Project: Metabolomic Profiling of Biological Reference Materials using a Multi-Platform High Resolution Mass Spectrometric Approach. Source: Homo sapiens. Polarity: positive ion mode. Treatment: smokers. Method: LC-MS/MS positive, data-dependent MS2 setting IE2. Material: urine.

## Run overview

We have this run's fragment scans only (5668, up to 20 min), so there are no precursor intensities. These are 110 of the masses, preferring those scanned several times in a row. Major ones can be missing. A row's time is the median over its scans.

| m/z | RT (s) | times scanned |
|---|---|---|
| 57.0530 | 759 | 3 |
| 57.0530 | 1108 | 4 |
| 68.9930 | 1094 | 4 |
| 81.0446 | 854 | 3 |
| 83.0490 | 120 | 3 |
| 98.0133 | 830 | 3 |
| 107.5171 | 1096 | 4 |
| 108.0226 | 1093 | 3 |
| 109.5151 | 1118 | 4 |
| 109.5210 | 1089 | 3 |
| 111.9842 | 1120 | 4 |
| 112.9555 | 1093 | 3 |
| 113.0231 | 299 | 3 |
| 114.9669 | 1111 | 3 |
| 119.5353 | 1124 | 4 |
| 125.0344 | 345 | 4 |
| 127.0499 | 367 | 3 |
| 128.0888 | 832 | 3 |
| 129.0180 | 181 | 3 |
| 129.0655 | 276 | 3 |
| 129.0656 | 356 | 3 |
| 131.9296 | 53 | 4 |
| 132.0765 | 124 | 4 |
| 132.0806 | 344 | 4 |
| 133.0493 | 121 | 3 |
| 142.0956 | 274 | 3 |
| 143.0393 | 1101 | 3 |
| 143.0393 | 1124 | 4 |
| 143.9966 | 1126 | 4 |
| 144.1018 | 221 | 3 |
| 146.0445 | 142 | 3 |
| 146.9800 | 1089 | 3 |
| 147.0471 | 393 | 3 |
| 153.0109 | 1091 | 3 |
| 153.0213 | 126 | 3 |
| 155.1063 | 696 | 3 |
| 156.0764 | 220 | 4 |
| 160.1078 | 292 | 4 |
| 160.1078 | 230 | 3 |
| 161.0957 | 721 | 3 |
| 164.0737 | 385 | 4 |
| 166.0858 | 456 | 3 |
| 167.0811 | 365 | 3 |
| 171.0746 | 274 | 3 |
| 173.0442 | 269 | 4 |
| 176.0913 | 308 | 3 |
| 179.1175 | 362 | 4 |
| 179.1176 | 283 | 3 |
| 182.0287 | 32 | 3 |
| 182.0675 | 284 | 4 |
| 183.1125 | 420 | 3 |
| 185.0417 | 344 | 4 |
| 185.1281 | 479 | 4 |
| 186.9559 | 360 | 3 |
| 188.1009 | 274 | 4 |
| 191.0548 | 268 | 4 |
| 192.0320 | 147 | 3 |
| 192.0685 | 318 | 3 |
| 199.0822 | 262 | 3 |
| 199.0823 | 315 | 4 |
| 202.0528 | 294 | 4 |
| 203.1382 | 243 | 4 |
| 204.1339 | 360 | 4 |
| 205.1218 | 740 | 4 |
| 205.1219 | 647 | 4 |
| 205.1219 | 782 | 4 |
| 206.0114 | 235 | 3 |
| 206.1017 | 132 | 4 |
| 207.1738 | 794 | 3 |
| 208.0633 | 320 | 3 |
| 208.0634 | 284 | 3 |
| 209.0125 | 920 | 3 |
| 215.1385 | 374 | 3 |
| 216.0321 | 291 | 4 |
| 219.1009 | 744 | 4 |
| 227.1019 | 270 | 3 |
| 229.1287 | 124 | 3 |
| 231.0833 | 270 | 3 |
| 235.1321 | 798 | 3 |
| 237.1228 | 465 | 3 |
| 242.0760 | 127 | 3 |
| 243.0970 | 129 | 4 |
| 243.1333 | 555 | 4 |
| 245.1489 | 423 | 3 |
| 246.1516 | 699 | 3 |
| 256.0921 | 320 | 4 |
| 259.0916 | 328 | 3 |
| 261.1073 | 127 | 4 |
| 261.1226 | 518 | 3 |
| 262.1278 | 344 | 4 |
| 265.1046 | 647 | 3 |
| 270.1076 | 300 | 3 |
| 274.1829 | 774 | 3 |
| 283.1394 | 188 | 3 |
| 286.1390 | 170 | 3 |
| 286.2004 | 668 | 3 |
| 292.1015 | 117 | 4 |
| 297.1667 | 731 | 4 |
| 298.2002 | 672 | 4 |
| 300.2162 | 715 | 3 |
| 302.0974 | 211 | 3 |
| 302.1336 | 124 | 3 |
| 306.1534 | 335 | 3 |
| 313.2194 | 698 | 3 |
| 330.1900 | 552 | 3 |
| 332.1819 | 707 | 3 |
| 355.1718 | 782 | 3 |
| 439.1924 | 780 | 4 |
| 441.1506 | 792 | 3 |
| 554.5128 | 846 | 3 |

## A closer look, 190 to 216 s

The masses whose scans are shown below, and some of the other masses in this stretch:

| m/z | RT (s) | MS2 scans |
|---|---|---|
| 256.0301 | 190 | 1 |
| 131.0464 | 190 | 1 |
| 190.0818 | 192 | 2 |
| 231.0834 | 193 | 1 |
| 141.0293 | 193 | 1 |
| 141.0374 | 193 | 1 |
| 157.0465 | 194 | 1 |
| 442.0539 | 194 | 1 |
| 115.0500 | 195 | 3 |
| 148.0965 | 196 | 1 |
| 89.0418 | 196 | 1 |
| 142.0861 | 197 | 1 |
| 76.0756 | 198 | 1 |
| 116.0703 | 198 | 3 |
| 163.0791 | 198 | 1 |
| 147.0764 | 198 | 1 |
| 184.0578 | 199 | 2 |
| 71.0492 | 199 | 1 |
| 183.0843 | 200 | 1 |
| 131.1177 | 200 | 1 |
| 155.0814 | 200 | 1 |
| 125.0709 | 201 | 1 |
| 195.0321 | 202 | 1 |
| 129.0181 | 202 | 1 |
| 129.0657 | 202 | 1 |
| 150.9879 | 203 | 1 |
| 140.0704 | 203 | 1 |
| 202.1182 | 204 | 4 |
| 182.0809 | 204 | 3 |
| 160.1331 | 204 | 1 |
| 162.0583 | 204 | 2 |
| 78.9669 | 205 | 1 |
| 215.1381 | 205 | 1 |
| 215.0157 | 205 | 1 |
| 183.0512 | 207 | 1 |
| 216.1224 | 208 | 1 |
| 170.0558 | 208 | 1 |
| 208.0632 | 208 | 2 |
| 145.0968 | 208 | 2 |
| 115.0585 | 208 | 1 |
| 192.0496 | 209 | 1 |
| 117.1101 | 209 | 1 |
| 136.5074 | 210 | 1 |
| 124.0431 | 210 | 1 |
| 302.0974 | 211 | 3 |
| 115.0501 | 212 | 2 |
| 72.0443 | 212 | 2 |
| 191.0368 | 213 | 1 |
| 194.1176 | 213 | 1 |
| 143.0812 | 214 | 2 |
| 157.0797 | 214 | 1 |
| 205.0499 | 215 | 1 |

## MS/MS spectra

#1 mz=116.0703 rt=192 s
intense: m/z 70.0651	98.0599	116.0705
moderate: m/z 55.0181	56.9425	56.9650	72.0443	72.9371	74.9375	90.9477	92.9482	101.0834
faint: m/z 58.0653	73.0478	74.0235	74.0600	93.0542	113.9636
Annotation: Ion C5H10NO2+, likely [M+H]+ of C5H9NO2; structure open.
Assigned peaks: m/z 116.0705 C5H10NO2+ (precursor); m/z 98.0599 C5H8NO+ (loss of H2O); m/z 74.0600 C3H8NO+ (loss of C2H2O); m/z 74.0235 C2H4NO2+ (loss of C3H6); m/z 72.0443 C3H6NO+ (loss of C2H4O); m/z 70.0651 C4H8N+ (loss of CH2O2); m/z 58.0653 C3H8N+ (loss of C2H2O2); m/z 55.0181 C3H3O+ (loss of C2H7NO)

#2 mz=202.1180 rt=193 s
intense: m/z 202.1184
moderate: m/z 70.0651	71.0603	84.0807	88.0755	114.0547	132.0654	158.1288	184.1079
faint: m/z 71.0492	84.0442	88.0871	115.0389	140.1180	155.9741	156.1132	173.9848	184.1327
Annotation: Ion C8H16N3O3+, likely [M+H]+ of C8H15N3O3; structure open.
Assigned peaks: m/z 202.1184 C8H16N3O3+ (precursor); m/z 184.1079 C8H14N3O2+ (loss of H2O); m/z 158.1288 C7H16N3O+ (loss of CO2); m/z 156.1132 C7H14N3O+ (loss of CH2O2); m/z 140.1180 C7H14N3+ (loss of CH2O3); m/z 132.0654 C5H10NO3+ (loss of C3H6N2); m/z 115.0389 C5H7O3+ (loss of C3H9N3); m/z 114.0547 C5H8NO2+ (loss of C3H8N2O); m/z 88.0871 C3H10N3+; m/z 88.0755 C4H10NO+; m/z 84.0807 C5H10N+; m/z 84.0442 C4H6NO+; m/z 71.0603 C3H7N2+; m/z 71.0492 C4H7O+; m/z 70.0651 C4H8N+
Chance of each structure for C8H15N3O3 [M+H]+: 2-Oxo-5-(3,3-dimethylguanidine-1-yl)pentanoic acid, CN(C)C(N)=NCCCC(=O)C(=O)O: 20%; 5-(3,3'-dimethylguanidino)-2-oxopentanoate, CN=C(NC)NCCCC(=O)C(=O)O: 9%; not listed: 71%

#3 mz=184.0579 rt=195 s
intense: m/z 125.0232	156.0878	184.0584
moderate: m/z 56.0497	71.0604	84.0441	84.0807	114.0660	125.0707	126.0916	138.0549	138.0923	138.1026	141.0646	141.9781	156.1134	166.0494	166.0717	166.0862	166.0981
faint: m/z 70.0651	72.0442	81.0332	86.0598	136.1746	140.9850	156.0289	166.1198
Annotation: Tentative composition C6H11NNaO4+. This scan alone may not settle the call.

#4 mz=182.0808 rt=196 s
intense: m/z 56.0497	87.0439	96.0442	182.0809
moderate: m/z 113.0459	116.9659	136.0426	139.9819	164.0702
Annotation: Ion formula C9H12NO3+; adduct and structure open.
Assigned peaks: m/z 182.0809 C9H12NO3+ (precursor); m/z 164.0702 C9H10NO2+ (loss of H2O); m/z 96.0442 C5H6NO+ (loss of C4H6O2); m/z 87.0439 C4H7O2+ (loss of C5H5NO); m/z 56.0497 C3H6N+
Chance of each structure for C9H11NO3 [M+H]+: 4-(4-oxo-1-pyridinyl)butanoic acid, O=C(O)CCCn1ccc(=O)cc1: 37%; O=C([O-])CCC[n+]1cccc(O)c1 (in silico): 3%; not listed: 60%

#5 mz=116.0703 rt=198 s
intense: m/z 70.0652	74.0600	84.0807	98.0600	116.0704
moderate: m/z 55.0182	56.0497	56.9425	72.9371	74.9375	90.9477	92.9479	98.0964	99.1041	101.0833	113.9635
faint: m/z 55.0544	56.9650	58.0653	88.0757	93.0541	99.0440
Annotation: Ion C5H10NO2+, likely [M+H]+ of C5H9NO2; structure open.
Assigned peaks: m/z 116.0704 C5H10NO2+ (precursor); m/z 99.0440 C5H7O2+ (loss of NH3); m/z 98.0600 C5H8NO+ (loss of H2O); m/z 88.0757 C4H10NO+ (loss of CO); m/z 74.0600 C3H8NO+ (loss of C2H2O); m/z 70.0652 C4H8N+ (loss of CH2O2); m/z 58.0653 C3H8N+ (loss of C2H2O2); m/z 56.0497 C3H6N+ (loss of C2H4O2); m/z 55.0544 C4H7+ (loss of CH3NO2); m/z 55.0182 C3H3O+ (loss of C2H7NO)

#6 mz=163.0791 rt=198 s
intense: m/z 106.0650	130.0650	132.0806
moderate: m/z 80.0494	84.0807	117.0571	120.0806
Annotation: Tentative composition C6H12NO4+. The selected precursor is its M+1 isotope peak.

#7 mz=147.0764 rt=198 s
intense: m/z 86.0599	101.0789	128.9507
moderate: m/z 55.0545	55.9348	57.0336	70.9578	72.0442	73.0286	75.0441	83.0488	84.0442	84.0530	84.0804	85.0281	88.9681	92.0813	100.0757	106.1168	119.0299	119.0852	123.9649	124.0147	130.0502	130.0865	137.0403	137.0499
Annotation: Ion C5H11N2O3+, likely [M+H]+ of C5H10N2O3; structure open.

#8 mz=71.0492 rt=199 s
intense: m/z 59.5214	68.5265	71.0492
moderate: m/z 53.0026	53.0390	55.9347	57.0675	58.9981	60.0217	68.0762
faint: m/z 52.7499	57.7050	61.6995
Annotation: Tentative composition C4H7O+. This scan alone may not settle the call.

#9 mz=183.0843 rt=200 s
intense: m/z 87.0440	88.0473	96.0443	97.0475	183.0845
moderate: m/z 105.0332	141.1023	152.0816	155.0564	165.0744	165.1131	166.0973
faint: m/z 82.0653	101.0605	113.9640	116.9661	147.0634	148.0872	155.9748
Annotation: Ion formula C9H12NO3+; adduct and structure open. The selected precursor is its M+1 isotope peak.

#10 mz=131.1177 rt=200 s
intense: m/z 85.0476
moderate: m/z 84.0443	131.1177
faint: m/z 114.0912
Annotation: Tentative composition C6H15N2O+. Some main peaks are unassigned, so the spectrum may be mixed.

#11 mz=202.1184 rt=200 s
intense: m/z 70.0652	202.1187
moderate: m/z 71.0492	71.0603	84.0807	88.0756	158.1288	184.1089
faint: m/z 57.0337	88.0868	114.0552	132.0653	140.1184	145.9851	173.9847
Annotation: [M+H]+ of C8H15N3O3. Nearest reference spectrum 2-Oxo-5-(3,3-dimethylguanidine-1-yl)pentanoic acid, CN(C)C(=N)NCCCC(=O)C(=O)O; the fit is partial, so an isomer is as likely.
Assigned peaks: m/z 202.1187 C8H16N3O3+ (precursor); m/z 158.1288 C7H16N3O+ (loss of CO2); m/z 140.1184 C7H14N3+ (loss of CH2O3); m/z 114.0552 C5H8NO2+ (loss of C3H8N2O); m/z 88.0868 C3H10N3+; m/z 71.0603 C3H7N2+; m/z 70.0652 C4H8N+

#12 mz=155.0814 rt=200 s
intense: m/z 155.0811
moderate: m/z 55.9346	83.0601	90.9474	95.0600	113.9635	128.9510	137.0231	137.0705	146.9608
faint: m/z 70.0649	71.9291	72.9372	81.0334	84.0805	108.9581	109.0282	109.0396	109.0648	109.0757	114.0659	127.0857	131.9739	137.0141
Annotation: Ion C7H11N2O2+, likely [M+H]+ of C7H10N2O2; structure open.

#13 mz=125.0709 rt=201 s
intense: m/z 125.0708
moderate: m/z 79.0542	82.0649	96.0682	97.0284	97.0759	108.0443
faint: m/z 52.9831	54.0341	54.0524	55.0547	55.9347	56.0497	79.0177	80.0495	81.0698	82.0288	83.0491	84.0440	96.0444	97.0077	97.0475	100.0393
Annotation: Ion C6H9N2O+, likely [M+H]+ of C6H8N2O; structure open.
Assigned peaks: m/z 125.0708 C6H9N2O+ (precursor); m/z 108.0443 C6H6NO+ (loss of NH3); m/z 97.0759 C5H9N2+ (loss of CO); m/z 96.0444 C5H6NO+ (loss of CH3N); m/z 84.0440 C4H6NO+ (loss of C2H3N); m/z 83.0491 C5H7O+ (loss of CH2N2); m/z 82.0649 C5H8N+ (loss of HNCO); m/z 82.0288 C4H4NO+ (loss of C2H5N); m/z 80.0495 C5H6N+ (loss of CH3NO); m/z 79.0177 C5H3O+ (loss of CH6N2); m/z 56.0497 C3H6N+ (loss of C3H3NO); m/z 55.0547 C4H7+ (loss of C2H2N2O); m/z 54.0341 C3H4N+ (loss of C3H5NO)

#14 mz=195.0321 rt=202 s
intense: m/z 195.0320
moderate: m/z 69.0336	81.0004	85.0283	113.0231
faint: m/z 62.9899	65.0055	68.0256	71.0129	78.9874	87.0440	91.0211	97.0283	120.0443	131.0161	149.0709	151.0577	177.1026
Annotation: Tentative composition C6H11O5S+.
Assigned peaks: m/z 195.0320 C6H11O5S+ (precursor); m/z 131.0161 C5H7O2S+ (loss of CH2O2 + H2O); m/z 113.0231 C5H5O3+; m/z 97.0283 C5H5O2+; m/z 91.0211 C3H7OS+; m/z 87.0440 C4H7O2+; m/z 85.0283 C4H5O2+; m/z 81.0004 CH5O2S+; m/z 71.0129 C3H3O2+; m/z 69.0336 C4H5O+; m/z 65.0055 CH5OS+; m/z 62.9899 CH3OS+

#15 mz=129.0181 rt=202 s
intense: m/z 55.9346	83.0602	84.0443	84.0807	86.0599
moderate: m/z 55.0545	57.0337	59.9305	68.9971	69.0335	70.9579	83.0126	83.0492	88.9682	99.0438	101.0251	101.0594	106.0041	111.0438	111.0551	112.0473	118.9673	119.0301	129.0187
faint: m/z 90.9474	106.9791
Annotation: Likely inorganic or metal-containing ion. This scan alone may not settle the call.

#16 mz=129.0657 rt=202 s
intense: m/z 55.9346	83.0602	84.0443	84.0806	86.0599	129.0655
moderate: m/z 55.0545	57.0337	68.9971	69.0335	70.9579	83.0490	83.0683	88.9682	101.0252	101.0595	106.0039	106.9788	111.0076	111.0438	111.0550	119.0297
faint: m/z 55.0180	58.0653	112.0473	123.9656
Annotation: Ion formula C5H9N2O2+; adduct and structure open. Another ion of the same compound would help confirm this.

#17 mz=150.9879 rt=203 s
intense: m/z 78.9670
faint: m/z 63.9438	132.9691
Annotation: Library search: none. Formula candidates: C4H7O2S2+ 0.45.

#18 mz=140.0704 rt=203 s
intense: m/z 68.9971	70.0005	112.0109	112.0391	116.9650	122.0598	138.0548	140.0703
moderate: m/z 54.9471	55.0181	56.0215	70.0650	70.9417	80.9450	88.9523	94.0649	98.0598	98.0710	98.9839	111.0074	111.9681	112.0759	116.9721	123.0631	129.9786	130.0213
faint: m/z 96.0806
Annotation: Tentative composition C7H10NO2+.

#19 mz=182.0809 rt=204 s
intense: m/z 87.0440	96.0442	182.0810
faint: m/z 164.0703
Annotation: Ion formula C9H12NO3+; adduct and structure open.
Assigned peaks: m/z 182.0810 C9H12NO3+ (precursor); m/z 164.0703 C9H10NO2+ (loss of H2O); m/z 96.0442 C5H6NO+ (loss of C4H6O2); m/z 87.0440 C4H7O2+ (loss of C5H5NO)
Chance of each structure for C9H11NO3 [M+H]+: 4-(4-oxo-1-pyridinyl)butanoic acid, O=C(O)CCCn1ccc(=O)cc1: 37%; O=C([O-])CCC[n+]1cccc(O)c1 (in silico): 3%; not listed: 60%

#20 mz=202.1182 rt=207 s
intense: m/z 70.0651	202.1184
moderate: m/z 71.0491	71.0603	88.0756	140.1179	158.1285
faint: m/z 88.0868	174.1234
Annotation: Tentative: 2-Oxo-5-(3,3-dimethylguanidine-1-yl)pentanoic acid (C8H15N3O3, [M+H]+), CN(C)C(=N)NCCCC(=O)C(=O)O, or a close isomer.
Assigned peaks: m/z 202.1184 C8H16N3O3+ (precursor); m/z 174.1234 C7H16N3O2+ (loss of CO); m/z 158.1285 C7H16N3O+ (loss of CO2); m/z 140.1179 C7H14N3+ (loss of CH2O3); m/z 88.0868 C3H10N3+; m/z 71.0603 C3H7N2+; m/z 70.0651 C4H8N+

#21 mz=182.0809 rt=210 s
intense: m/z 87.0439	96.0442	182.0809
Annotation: Ion formula C9H12NO3+; adduct and structure open.
Assigned peaks: m/z 182.0809 C9H12NO3+ (precursor); m/z 96.0442 C5H6NO+ (loss of C4H6O2); m/z 87.0439 C4H7O2+ (loss of C5H5NO)
Chance of each structure for C9H11NO3 [M+H]+: 4-(4-oxo-1-pyridinyl)butanoic acid, O=C(O)CCCn1ccc(=O)cc1: 37%; O=C([O-])CCC[n+]1cccc(O)c1 (in silico): 3%; not listed: 60%

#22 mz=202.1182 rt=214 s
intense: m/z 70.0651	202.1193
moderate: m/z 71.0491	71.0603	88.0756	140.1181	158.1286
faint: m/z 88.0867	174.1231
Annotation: C8H15N3O3, [M+H]+: 2-Oxo-5-(3,3-dimethylguanidine-1-yl)pentanoic acid or an isomer (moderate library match). CN(C)C(=N)NCCCC(=O)C(=O)O.
Assigned peaks: m/z 202.1193 C8H16N3O3+ (precursor); m/z 174.1231 C7H16N3O2+ (loss of CO); m/z 158.1286 C7H16N3O+ (loss of CO2); m/z 140.1181 C7H14N3+ (loss of CH2O3); m/z 88.0867 C3H10N3+; m/z 71.0603 C3H7N2+; m/z 70.0651 C4H8N+

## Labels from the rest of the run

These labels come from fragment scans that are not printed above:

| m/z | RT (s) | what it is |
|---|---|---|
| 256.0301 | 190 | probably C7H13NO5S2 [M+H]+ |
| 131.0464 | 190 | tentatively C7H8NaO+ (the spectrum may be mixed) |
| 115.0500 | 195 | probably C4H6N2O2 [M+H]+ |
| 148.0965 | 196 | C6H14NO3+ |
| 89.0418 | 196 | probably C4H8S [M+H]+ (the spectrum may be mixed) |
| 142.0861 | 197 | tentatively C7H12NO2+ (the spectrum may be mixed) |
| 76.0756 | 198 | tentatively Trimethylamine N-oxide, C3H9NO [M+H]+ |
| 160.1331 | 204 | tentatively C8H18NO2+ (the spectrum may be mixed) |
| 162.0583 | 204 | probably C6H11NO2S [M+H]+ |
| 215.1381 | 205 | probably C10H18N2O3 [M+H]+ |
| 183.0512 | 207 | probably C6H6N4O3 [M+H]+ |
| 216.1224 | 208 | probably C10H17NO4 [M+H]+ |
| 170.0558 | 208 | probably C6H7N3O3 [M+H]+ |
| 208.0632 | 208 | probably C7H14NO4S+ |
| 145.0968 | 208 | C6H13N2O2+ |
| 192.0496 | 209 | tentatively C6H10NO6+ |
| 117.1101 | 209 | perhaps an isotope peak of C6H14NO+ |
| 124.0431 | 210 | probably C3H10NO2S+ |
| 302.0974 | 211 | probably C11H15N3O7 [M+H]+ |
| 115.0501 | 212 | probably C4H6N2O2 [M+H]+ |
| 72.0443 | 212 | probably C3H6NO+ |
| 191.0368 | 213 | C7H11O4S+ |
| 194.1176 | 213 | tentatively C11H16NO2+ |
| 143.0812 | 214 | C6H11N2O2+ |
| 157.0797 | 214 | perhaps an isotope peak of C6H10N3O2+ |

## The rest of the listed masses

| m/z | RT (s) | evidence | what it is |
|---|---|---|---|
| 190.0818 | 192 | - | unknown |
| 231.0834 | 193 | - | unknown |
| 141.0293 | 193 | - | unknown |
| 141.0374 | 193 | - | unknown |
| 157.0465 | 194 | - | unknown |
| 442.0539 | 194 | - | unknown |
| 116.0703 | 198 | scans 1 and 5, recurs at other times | probably C5H9NO2 [M+H]+ (perhaps background, or a peak's tail) |
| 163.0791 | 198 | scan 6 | perhaps an isotope peak of C6H12NO4+ |
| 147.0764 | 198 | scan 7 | probably C5H10N2O3 [M+H]+ |
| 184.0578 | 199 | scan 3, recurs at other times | tentatively C6H11NNaO4+ (perhaps background, or a peak's tail) |
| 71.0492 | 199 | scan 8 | tentatively C4H7O+ |
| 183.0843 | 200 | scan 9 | perhaps an isotope peak of C9H12NO3+ |
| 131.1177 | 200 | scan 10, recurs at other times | tentatively C6H15N2O+ (the spectrum may be mixed) (perhaps background, or a peak's tail) |
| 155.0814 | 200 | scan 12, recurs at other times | probably C7H10N2O2 [M+H]+ (perhaps background, or a peak's tail) |
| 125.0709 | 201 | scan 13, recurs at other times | probably C6H8N2O [M+H]+ (perhaps background, or a peak's tail) |
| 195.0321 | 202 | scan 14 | tentatively C6H11O5S+ |
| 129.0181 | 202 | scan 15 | probably an inorganic or metal-containing ion |
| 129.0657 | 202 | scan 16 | probably C5H9N2O2+ |
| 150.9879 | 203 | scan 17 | unknown |
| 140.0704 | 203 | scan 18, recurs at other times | tentatively C7H10NO2+ (perhaps background, or a peak's tail) |
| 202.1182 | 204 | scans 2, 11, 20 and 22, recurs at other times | tentatively 2-Oxo-5-(3,3-dimethylguanidine-1-yl)pentanoic acid or an isomer, C8H15N3O3 [M+H]+ (perhaps background, or a peak's tail) |
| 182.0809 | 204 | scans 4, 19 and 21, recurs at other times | C9H12NO3+ (perhaps background, or a peak's tail) |
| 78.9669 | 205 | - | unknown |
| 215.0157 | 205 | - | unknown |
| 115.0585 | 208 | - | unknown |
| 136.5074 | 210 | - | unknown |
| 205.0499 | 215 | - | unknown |